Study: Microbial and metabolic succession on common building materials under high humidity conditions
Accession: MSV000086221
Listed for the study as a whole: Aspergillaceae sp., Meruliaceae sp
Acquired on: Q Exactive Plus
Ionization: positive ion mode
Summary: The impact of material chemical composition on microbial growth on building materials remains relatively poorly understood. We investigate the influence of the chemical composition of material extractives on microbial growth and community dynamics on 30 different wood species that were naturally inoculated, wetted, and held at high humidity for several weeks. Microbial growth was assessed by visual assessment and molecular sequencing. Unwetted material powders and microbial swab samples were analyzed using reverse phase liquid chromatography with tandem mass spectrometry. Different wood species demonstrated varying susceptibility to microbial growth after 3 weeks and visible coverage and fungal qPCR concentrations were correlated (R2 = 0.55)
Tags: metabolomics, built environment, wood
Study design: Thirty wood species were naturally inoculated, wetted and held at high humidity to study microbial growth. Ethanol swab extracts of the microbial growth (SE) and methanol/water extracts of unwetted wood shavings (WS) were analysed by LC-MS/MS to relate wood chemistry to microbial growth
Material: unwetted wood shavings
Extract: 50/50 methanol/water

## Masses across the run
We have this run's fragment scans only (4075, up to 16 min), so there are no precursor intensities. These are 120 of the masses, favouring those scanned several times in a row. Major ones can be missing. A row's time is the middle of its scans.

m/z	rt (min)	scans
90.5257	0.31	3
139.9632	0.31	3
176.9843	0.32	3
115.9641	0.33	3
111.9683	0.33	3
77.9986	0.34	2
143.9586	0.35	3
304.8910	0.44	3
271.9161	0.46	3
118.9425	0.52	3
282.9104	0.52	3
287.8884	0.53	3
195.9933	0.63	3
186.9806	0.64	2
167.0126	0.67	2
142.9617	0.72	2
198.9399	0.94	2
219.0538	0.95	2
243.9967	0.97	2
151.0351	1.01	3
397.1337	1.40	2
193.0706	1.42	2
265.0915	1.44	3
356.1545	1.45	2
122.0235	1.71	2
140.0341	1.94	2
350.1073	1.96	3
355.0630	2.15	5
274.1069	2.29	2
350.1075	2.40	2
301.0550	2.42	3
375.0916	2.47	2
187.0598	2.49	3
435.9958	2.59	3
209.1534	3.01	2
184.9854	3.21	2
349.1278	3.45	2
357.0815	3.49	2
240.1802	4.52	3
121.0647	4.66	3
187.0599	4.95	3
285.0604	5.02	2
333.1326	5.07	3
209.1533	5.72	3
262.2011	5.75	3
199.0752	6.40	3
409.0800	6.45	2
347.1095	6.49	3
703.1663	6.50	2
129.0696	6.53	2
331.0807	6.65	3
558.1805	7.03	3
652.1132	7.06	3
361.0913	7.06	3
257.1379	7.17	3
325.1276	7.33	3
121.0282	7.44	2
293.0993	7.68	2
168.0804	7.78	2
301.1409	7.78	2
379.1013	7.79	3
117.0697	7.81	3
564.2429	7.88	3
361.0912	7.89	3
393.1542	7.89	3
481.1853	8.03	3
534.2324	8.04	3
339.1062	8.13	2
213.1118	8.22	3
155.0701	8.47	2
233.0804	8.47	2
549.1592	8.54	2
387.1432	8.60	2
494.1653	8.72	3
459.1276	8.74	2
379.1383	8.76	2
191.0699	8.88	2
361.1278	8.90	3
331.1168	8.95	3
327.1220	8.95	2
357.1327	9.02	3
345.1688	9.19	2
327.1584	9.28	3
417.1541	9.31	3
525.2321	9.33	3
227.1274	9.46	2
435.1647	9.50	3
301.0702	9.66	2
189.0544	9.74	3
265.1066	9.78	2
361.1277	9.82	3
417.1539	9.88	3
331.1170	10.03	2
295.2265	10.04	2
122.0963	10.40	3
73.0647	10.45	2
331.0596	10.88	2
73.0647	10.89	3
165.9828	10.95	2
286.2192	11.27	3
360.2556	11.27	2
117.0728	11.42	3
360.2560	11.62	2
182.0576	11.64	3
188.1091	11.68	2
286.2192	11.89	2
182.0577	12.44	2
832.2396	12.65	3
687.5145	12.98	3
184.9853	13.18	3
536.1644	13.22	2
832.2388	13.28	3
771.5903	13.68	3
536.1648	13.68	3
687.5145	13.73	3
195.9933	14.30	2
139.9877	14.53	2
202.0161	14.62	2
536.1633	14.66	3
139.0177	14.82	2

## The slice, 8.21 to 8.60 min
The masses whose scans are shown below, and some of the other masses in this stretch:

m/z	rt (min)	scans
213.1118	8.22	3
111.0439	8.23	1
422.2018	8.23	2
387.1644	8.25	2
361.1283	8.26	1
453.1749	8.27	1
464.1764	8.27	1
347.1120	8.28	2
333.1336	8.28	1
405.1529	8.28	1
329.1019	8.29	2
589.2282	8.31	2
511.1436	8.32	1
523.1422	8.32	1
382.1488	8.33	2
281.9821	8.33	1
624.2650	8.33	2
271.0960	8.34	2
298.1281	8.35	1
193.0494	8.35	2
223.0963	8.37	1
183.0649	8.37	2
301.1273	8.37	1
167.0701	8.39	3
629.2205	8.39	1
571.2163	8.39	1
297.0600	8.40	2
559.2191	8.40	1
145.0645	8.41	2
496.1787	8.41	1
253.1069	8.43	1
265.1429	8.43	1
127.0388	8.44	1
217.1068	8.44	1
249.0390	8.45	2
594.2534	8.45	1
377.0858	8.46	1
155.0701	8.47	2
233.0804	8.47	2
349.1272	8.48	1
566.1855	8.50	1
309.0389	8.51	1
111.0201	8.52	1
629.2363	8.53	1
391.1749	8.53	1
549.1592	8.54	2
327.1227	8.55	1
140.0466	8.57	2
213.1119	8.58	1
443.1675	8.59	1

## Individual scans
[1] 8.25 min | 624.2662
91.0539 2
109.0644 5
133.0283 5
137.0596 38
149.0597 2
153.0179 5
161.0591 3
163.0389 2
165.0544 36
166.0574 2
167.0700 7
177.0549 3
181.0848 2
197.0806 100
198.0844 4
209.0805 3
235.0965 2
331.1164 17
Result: Likely formula C30H38O13 ([M+NH4]+, ion C30H42NO13+). (p = 0.99). Likely class: Dibenzylbutane lignans.
Peaks:
m/z 331.1164 C18H19O6+
m/z 197.0806 C10H13O4+
m/z 167.0700 C9H11O3+
m/z 165.0544 C9H9O3+
m/z 153.0179 C7H5O4+
m/z 137.0596 C8H9O2+
m/z 133.0283 C8H5O2+
m/z 109.0644 C7H9O+

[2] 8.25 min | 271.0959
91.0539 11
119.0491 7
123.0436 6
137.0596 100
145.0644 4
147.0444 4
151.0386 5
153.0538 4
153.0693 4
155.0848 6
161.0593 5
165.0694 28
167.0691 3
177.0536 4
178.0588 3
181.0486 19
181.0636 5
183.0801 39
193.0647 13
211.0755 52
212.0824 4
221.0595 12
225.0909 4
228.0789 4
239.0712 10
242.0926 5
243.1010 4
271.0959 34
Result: The ion is C16H15O4+. (p = 1.00).
Peaks:
m/z 271.0959 C16H15O4+ (precursor)
m/z 225.0909 C15H13O2+
m/z 221.0595 C15H9O2+
m/z 211.0755 C14H11O2+
m/z 193.0647 C14H9O+
m/z 183.0801 C13H11O+
m/z 181.0636 C13H9O+
m/z 181.0486 C9H9O4+
m/z 177.0536 C10H9O3+
m/z 165.0694 C13H9+
m/z 161.0593 C10H9O2+
m/z 155.0848 C12H11+
m/z 153.0693 C12H9+
m/z 151.0386 C8H7O3+
m/z 145.0644 C10H9O+
m/z 137.0596 C8H9O2+
m/z 123.0436 C7H7O2+
m/z 119.0491 C8H7O+
m/z 91.0539 C7H7+

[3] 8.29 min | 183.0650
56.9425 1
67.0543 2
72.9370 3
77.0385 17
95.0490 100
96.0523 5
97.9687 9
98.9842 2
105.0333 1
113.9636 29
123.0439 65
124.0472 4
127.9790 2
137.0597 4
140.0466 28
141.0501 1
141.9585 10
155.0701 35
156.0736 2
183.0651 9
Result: Likely formula C9H10O4 ([M+H]+, ion C9H11O4+). (p = 0.99).
Peaks:
m/z 183.0651 C9H11O4+ (precursor)
m/z 155.0701 C8H11O3+
m/z 140.0466 C7H8O3+•
m/z 123.0439 C7H7O2+
m/z 95.0490 C6H7O+
m/z 77.0385 C6H5+
Structure candidates for C9H10O4 [M+H]+, most likely first:
38% Syringaldehyde, COc1cc(C=O)cc(OC)c1O
62% other

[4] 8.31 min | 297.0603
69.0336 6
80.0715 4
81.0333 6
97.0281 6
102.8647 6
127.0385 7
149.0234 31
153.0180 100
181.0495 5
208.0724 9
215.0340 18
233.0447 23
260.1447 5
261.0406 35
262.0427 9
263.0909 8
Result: The ion is C13H13O8+. (p = 0.91). Likely class: Benzene and substituted derivatives.
Peaks:
m/z 233.0447 C12H9O5+
m/z 215.0340 C12H7O4+
m/z 181.0495 C9H9O4+
m/z 153.0180 C7H5O4+
m/z 149.0234 C8H5O3+
m/z 127.0385 C6H7O3+
m/z 97.0281 C5H5O2+
m/z 81.0333 C5H5O+
m/z 69.0336 C4H5O+

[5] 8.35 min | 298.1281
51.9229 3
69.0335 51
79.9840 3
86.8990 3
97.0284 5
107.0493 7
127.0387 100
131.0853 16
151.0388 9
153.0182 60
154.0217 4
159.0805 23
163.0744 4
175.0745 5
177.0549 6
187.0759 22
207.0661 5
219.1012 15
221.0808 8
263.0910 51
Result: Likely formula C14H16O6 ([M+NH4]+, ion C14H20NO6+). (p = 0.96).
Peaks:
m/z 263.0910 C14H15O5+
m/z 221.0808 C12H13O4+
m/z 219.1012 C13H15O3+
m/z 187.0759 C12H11O2+
m/z 177.0549 C10H9O3+
m/z 175.0745 C11H11O2+
m/z 159.0805 C11H11O+
m/z 153.0182 C7H5O4+
m/z 151.0388 C8H7O3+
m/z 131.0853 C10H11+
m/z 127.0387 C6H7O3+
m/z 107.0493 C7H7O+
m/z 97.0284 C5H5O2+
m/z 69.0335 C4H5O+

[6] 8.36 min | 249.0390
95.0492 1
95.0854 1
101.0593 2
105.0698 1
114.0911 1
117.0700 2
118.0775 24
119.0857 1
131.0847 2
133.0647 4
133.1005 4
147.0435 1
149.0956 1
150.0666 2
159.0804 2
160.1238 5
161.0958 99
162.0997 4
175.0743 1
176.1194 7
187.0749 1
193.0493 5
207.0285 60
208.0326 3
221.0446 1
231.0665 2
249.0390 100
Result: Tentative composition C12H9O6+. Another ion of the same compound would help confirm this.

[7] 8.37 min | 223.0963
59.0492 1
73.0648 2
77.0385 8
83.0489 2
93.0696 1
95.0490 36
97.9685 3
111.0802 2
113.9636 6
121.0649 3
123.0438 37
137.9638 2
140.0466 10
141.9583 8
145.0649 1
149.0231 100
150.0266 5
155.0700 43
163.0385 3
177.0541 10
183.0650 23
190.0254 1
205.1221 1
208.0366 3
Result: Likely formula C12H14O4 ([M+H]+, ion C12H15O4+). (p = 0.99).
Peaks:
m/z 183.0650 C9H11O4+
m/z 177.0541 C10H9O3+
m/z 155.0700 C8H11O3+
m/z 149.0231 C8H5O3+
m/z 140.0466 C7H8O3+•
m/z 123.0438 C7H7O2+
m/z 95.0490 C6H7O+
m/z 77.0385 C6H5+
Structure candidates for C12H14O4 [M+H]+, most likely first:
36% Diethyl phthalate, CCOC(=O)c1ccccc1C(=O)OCC
64% other

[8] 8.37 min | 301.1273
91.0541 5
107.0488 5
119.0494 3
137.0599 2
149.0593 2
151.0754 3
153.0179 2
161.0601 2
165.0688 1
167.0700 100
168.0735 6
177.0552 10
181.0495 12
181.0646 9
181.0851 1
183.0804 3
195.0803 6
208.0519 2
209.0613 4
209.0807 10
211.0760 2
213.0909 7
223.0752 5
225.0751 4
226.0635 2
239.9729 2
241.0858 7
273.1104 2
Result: Tentative composition C14H21O7+. (p = 0.73).
Peaks:
m/z 225.0751 C11H13O5+
m/z 209.0807 C11H13O4+
m/z 181.0646 C13H9O+
m/z 181.0495 C9H9O4+
m/z 167.0700 C9H11O3+
m/z 107.0488 C7H7O+
m/z 91.0541 C7H7+
Structure candidates for C14H20O7 [M+H]+, most likely first:
11% COc1cc(CCC(=O)OCC(O)CO)cc(OC)c1O (in silico)
89% other

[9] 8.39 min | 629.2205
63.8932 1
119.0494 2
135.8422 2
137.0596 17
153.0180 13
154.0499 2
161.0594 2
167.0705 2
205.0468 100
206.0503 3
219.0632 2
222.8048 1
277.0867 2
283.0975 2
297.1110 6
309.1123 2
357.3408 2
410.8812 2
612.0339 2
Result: Appears at about the same time as scan 1, and the two masses fit one molecule, C30H38O13, as [M+NH4]+ there and [M+Na]+ here. The ion is then C30H38NaO13+.
Peaks:
m/z 297.1110 C18H17O4+
m/z 205.0468 C9H10NaO4+
m/z 153.0180 C7H5O4+
m/z 137.0596 C8H9O2+

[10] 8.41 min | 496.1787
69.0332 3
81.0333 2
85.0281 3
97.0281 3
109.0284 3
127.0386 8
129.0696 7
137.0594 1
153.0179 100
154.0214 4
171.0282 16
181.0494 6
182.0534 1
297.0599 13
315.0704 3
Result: Tentatively C=CCc1ccc(OC2OC(COC(=O)c3cc(O)c(O)c(O)c3)C(O)C(O)C2O)c(OC)c1 or a related isomer (C23H26O11, [M+NH4]+). (p = 0.52). Likely class: Organooxygen compounds.
Peaks:
m/z 297.0599 C13H13O8+
m/z 181.0494 C9H9O4+
m/z 171.0282 C7H7O5+
m/z 153.0179 C7H5O4+
m/z 129.0696 C10H9+
m/z 127.0386 C6H7O3+
Structure candidates for C23H26O11 [M+NH4]+, most likely first:
31% C=CCc1ccc(OC2OC(COC(=O)c3cc(O)c(O)c(O)c3)C(O)C(O)C2O)c(OC)c1
14% Lindleyin, CC(=O)CCc1ccc(OC2OC(COC(=O)c3cc(O)c(O)c(O)c3)C(O)C(O)C2O)cc1
55% other

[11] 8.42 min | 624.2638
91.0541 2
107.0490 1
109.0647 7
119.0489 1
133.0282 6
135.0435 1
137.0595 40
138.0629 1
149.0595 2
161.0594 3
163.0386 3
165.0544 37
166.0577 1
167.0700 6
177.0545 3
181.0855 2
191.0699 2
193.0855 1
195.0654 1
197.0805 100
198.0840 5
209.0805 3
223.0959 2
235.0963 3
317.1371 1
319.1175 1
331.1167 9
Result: Likely formula C30H38O13 ([M+NH4]+, ion C30H42NO13+). (p = 0.99). Likely class: Dibenzylbutane lignans.
Peaks:
m/z 331.1167 C18H19O6+
m/z 197.0805 C10H13O4+
m/z 167.0700 C9H11O3+
m/z 165.0544 C9H9O3+
m/z 137.0595 C8H9O2+
m/z 133.0282 C8H5O2+
m/z 109.0647 C7H9O+

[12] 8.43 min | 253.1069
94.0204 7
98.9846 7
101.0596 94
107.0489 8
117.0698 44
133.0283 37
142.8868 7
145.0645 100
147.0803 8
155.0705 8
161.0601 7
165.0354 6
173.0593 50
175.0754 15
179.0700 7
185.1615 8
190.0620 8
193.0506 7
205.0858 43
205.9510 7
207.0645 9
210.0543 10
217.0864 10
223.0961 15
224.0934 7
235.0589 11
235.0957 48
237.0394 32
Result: Likely formula C13H16O5 ([M+H]+, ion C13H17O5+). (p = 0.94).
Peaks:
m/z 235.0957 C13H15O4+
m/z 223.0961 C12H15O4+
m/z 217.0864 C13H13O3+
m/z 207.0645 C11H11O4+
m/z 205.0858 C12H13O3+
m/z 179.0700 C10H11O3+
m/z 175.0754 C11H11O2+
m/z 173.0593 C11H9O2+
m/z 161.0601 C10H9O2+
m/z 155.0705 C8H11O3+
m/z 147.0803 C10H11O+
m/z 145.0645 C10H9O+
m/z 133.0283 C8H5O2+
m/z 117.0698 C9H9+
m/z 107.0489 C7H7O+
m/z 101.0596 C5H9O2+

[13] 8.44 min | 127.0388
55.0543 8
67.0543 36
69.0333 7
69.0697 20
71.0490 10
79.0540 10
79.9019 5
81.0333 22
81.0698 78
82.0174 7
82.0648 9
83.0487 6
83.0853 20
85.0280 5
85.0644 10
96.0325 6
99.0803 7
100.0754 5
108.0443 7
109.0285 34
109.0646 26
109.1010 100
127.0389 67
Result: Tentative composition C6H7O3+. Possibly formed in the source. Much of the strong signal is not assigned to this ion.

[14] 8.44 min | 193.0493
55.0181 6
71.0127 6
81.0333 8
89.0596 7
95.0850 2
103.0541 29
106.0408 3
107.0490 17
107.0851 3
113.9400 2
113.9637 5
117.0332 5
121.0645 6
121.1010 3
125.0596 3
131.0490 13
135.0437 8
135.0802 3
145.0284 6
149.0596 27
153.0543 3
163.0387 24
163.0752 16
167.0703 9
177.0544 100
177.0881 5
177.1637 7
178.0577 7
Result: The ion is C10H9O4+.

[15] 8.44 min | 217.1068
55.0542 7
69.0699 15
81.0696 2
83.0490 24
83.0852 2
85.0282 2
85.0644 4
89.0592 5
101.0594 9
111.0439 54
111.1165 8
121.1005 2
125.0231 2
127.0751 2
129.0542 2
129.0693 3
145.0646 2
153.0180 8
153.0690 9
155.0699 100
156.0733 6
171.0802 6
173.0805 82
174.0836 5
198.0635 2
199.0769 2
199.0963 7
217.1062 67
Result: The ion is C10H17O5+. (p = 0.99).
Peaks:
m/z 217.1062 C10H17O5+ (precursor)
m/z 199.0963 C10H15O4+
m/z 173.0805 C8H13O4+
m/z 155.0699 C8H11O3+
m/z 111.1165 C8H15+
m/z 111.0439 C6H7O2+
m/z 101.0594 C5H9O2+
m/z 89.0592 C4H9O2+
m/z 85.0644 C5H9O+
m/z 83.0490 C5H7O+
m/z 69.0699 C5H9+
m/z 55.0542 C4H7+

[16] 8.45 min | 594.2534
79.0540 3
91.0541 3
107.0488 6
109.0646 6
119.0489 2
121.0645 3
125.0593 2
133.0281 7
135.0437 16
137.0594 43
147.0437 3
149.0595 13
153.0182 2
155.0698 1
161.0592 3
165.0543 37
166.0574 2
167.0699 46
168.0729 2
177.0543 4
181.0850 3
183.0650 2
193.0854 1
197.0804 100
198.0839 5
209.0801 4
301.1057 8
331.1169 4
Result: Likely formula C29H36O12 ([M+NH4]+, ion C29H40NO12+). (p = 0.99). Likely class: Dibenzylbutane lignans.
Peaks:
m/z 301.1057 C17H17O5+
m/z 197.0804 C10H13O4+
m/z 167.0699 C9H11O3+
m/z 165.0543 C9H9O3+
m/z 149.0595 C9H9O2+
m/z 137.0594 C8H9O2+
m/z 135.0437 C8H7O2+
m/z 133.0281 C8H5O2+
m/z 109.0646 C7H9O+
m/z 107.0488 C7H7O+

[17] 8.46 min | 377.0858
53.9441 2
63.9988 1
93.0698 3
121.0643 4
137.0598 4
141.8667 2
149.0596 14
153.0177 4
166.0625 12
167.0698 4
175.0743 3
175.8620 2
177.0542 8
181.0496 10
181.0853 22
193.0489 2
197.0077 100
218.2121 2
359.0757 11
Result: Tentative composition C18H17O9+. (p = 0.68).
Peaks:
m/z 359.0757 C18H15O8+
m/z 197.0077 C8H5O6+
m/z 181.0853 C10H13O3+
m/z 181.0496 C9H9O4+
m/z 177.0542 C10H9O3+
m/z 167.0698 C9H11O3+
m/z 166.0625 C9H10O3+•
m/z 153.0177 C7H5O4+
m/z 149.0596 C9H9O2+
m/z 121.0643 C8H9O+

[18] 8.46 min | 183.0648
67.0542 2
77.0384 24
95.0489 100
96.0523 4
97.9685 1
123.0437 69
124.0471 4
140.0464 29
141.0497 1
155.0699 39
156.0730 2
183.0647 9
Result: Likely formula C9H10O4 ([M+H]+, ion C9H11O4+). (p = 0.95).
Peaks:
m/z 183.0647 C9H11O4+ (precursor)
m/z 155.0699 C8H11O3+
m/z 140.0464 C7H8O3+•
m/z 123.0437 C7H7O2+
m/z 95.0489 C6H7O+
m/z 77.0384 C6H5+
Structure candidates for C9H10O4 [M+H]+, most likely first:
28% Syringaldehyde, COc1cc(C=O)cc(OC)c1O
3% 5-hydroxy-2,4-dimethoxybenzaldehyde, COc1cc(OC)c(C=O)cc1O
3% 4-hydroxy-2,5-dimethoxybenzaldehyde, COc1cc(C=O)c(OC)cc1O
66% other

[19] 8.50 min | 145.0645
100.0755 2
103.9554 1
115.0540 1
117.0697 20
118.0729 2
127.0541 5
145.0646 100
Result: The ion is C10H9O+. (p = 1.00).
Peaks:
m/z 145.0646 C10H9O+ (precursor)
m/z 127.0541 C10H7+
m/z 117.0697 C9H9+
m/z 115.0540 C9H7+

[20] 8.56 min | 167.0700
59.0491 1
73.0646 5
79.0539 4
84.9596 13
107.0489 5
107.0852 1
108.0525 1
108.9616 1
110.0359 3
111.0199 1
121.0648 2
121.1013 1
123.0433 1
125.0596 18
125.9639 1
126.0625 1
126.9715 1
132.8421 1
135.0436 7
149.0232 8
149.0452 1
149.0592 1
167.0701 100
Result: The ion is C9H11O3+. Possibly formed in the source. (p = 1.00).
Peaks:
m/z 167.0701 C9H11O3+ (precursor)
m/z 149.0592 C9H9O2+
m/z 135.0436 C8H7O2+
m/z 125.0596 C7H9O2+
m/z 123.0433 C7H7O2+
m/z 121.0648 C8H9O+
m/z 110.0359 C6H6O2+•
m/z 107.0489 C7H7O+
m/z 79.0539 C6H7+
m/z 59.0491 C3H7O+

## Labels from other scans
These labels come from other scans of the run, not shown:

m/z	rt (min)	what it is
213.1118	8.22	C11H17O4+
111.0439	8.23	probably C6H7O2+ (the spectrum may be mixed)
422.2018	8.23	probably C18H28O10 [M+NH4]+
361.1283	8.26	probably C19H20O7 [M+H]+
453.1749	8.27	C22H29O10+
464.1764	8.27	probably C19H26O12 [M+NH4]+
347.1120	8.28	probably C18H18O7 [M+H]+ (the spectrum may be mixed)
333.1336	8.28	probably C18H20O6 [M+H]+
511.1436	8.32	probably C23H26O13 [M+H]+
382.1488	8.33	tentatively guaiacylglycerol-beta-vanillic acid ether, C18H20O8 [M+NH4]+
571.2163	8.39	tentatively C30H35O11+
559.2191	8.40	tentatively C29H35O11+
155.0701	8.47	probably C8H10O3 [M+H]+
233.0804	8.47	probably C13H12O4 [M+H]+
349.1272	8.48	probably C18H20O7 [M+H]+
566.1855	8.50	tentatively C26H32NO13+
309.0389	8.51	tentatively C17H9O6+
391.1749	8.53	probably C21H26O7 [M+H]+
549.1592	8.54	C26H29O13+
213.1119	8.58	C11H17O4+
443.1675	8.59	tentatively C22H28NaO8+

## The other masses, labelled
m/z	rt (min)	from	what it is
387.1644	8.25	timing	probably [M+H-H2O]+ of the molecule that gives 422.2018 (C18H28O10)
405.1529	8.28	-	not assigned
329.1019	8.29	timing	probably [M+H-2H2O]+ of the molecule that gives 382.1488 (tentatively guaiacylglycerol-beta-vanillic acid ether)
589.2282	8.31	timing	probably [M+H-H2O]+ of the molecule that gives 624.2650 (C30H38O13)
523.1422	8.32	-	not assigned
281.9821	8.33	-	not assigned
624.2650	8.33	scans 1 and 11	probably C30H38O13 [M+NH4]+
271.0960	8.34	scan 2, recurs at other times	C16H15O4+ (perhaps background, or a peak's tail)
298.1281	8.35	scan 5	probably C14H16O6 [M+NH4]+
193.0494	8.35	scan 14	probably C10H9O4+
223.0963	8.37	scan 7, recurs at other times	probably C12H14O4 [M+H]+ (perhaps background, or a peak's tail)
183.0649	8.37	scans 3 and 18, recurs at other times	probably C9H10O4 [M+H]+ (perhaps background, or a peak's tail)
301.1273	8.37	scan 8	tentatively C14H21O7+
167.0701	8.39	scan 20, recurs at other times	C9H11O3+ (perhaps background, or a peak's tail)
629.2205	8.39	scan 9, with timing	probably [M+Na]+ of the molecule that gives 624.2650 (C30H38O13)
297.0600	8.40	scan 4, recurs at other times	C13H13O8+ (perhaps background, or a peak's tail)
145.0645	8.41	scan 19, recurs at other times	C10H9O+ (perhaps background, or a peak's tail)
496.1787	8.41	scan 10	tentatively C=CCc1ccc(OC2OC(COC(=O)c3cc(O)c(O)c(O)c3)C(O)C(O)C2O)c(OC)c1 or an isomer, C23H26O11 [M+NH4]+
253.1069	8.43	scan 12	probably C13H16O5 [M+H]+
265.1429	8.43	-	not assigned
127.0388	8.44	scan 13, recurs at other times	tentatively C6H7O3+ (the spectrum may be mixed) (perhaps background, or a peak's tail)
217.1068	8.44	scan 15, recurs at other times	C10H17O5+ (perhaps background, or a peak's tail)
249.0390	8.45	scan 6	tentatively C12H9O6+
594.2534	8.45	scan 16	probably C29H36O12 [M+NH4]+
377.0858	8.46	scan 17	tentatively C18H17O9+
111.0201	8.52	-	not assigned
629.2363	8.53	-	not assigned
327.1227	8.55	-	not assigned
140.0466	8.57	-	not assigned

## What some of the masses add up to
- At 8.23 min, 2 masses probably come from one molecule, C18H28O10: 422.2018 [M+NH4]+ and 387.1644 [M+H-H2O]+.
- At 8.33 min, 2 masses probably come from one molecule, tentatively guaiacylglycerol-beta-vanillic acid ether (C18H20O8): 382.1488 [M+NH4]+ and 329.1019 [M+H-2H2O]+.
- At 8.33 min, 3 masses probably come from one molecule, C30H38O13: 624.2650 [M+NH4]+, 629.2205 [M+Na]+ and 589.2282 [M+H-H2O]+.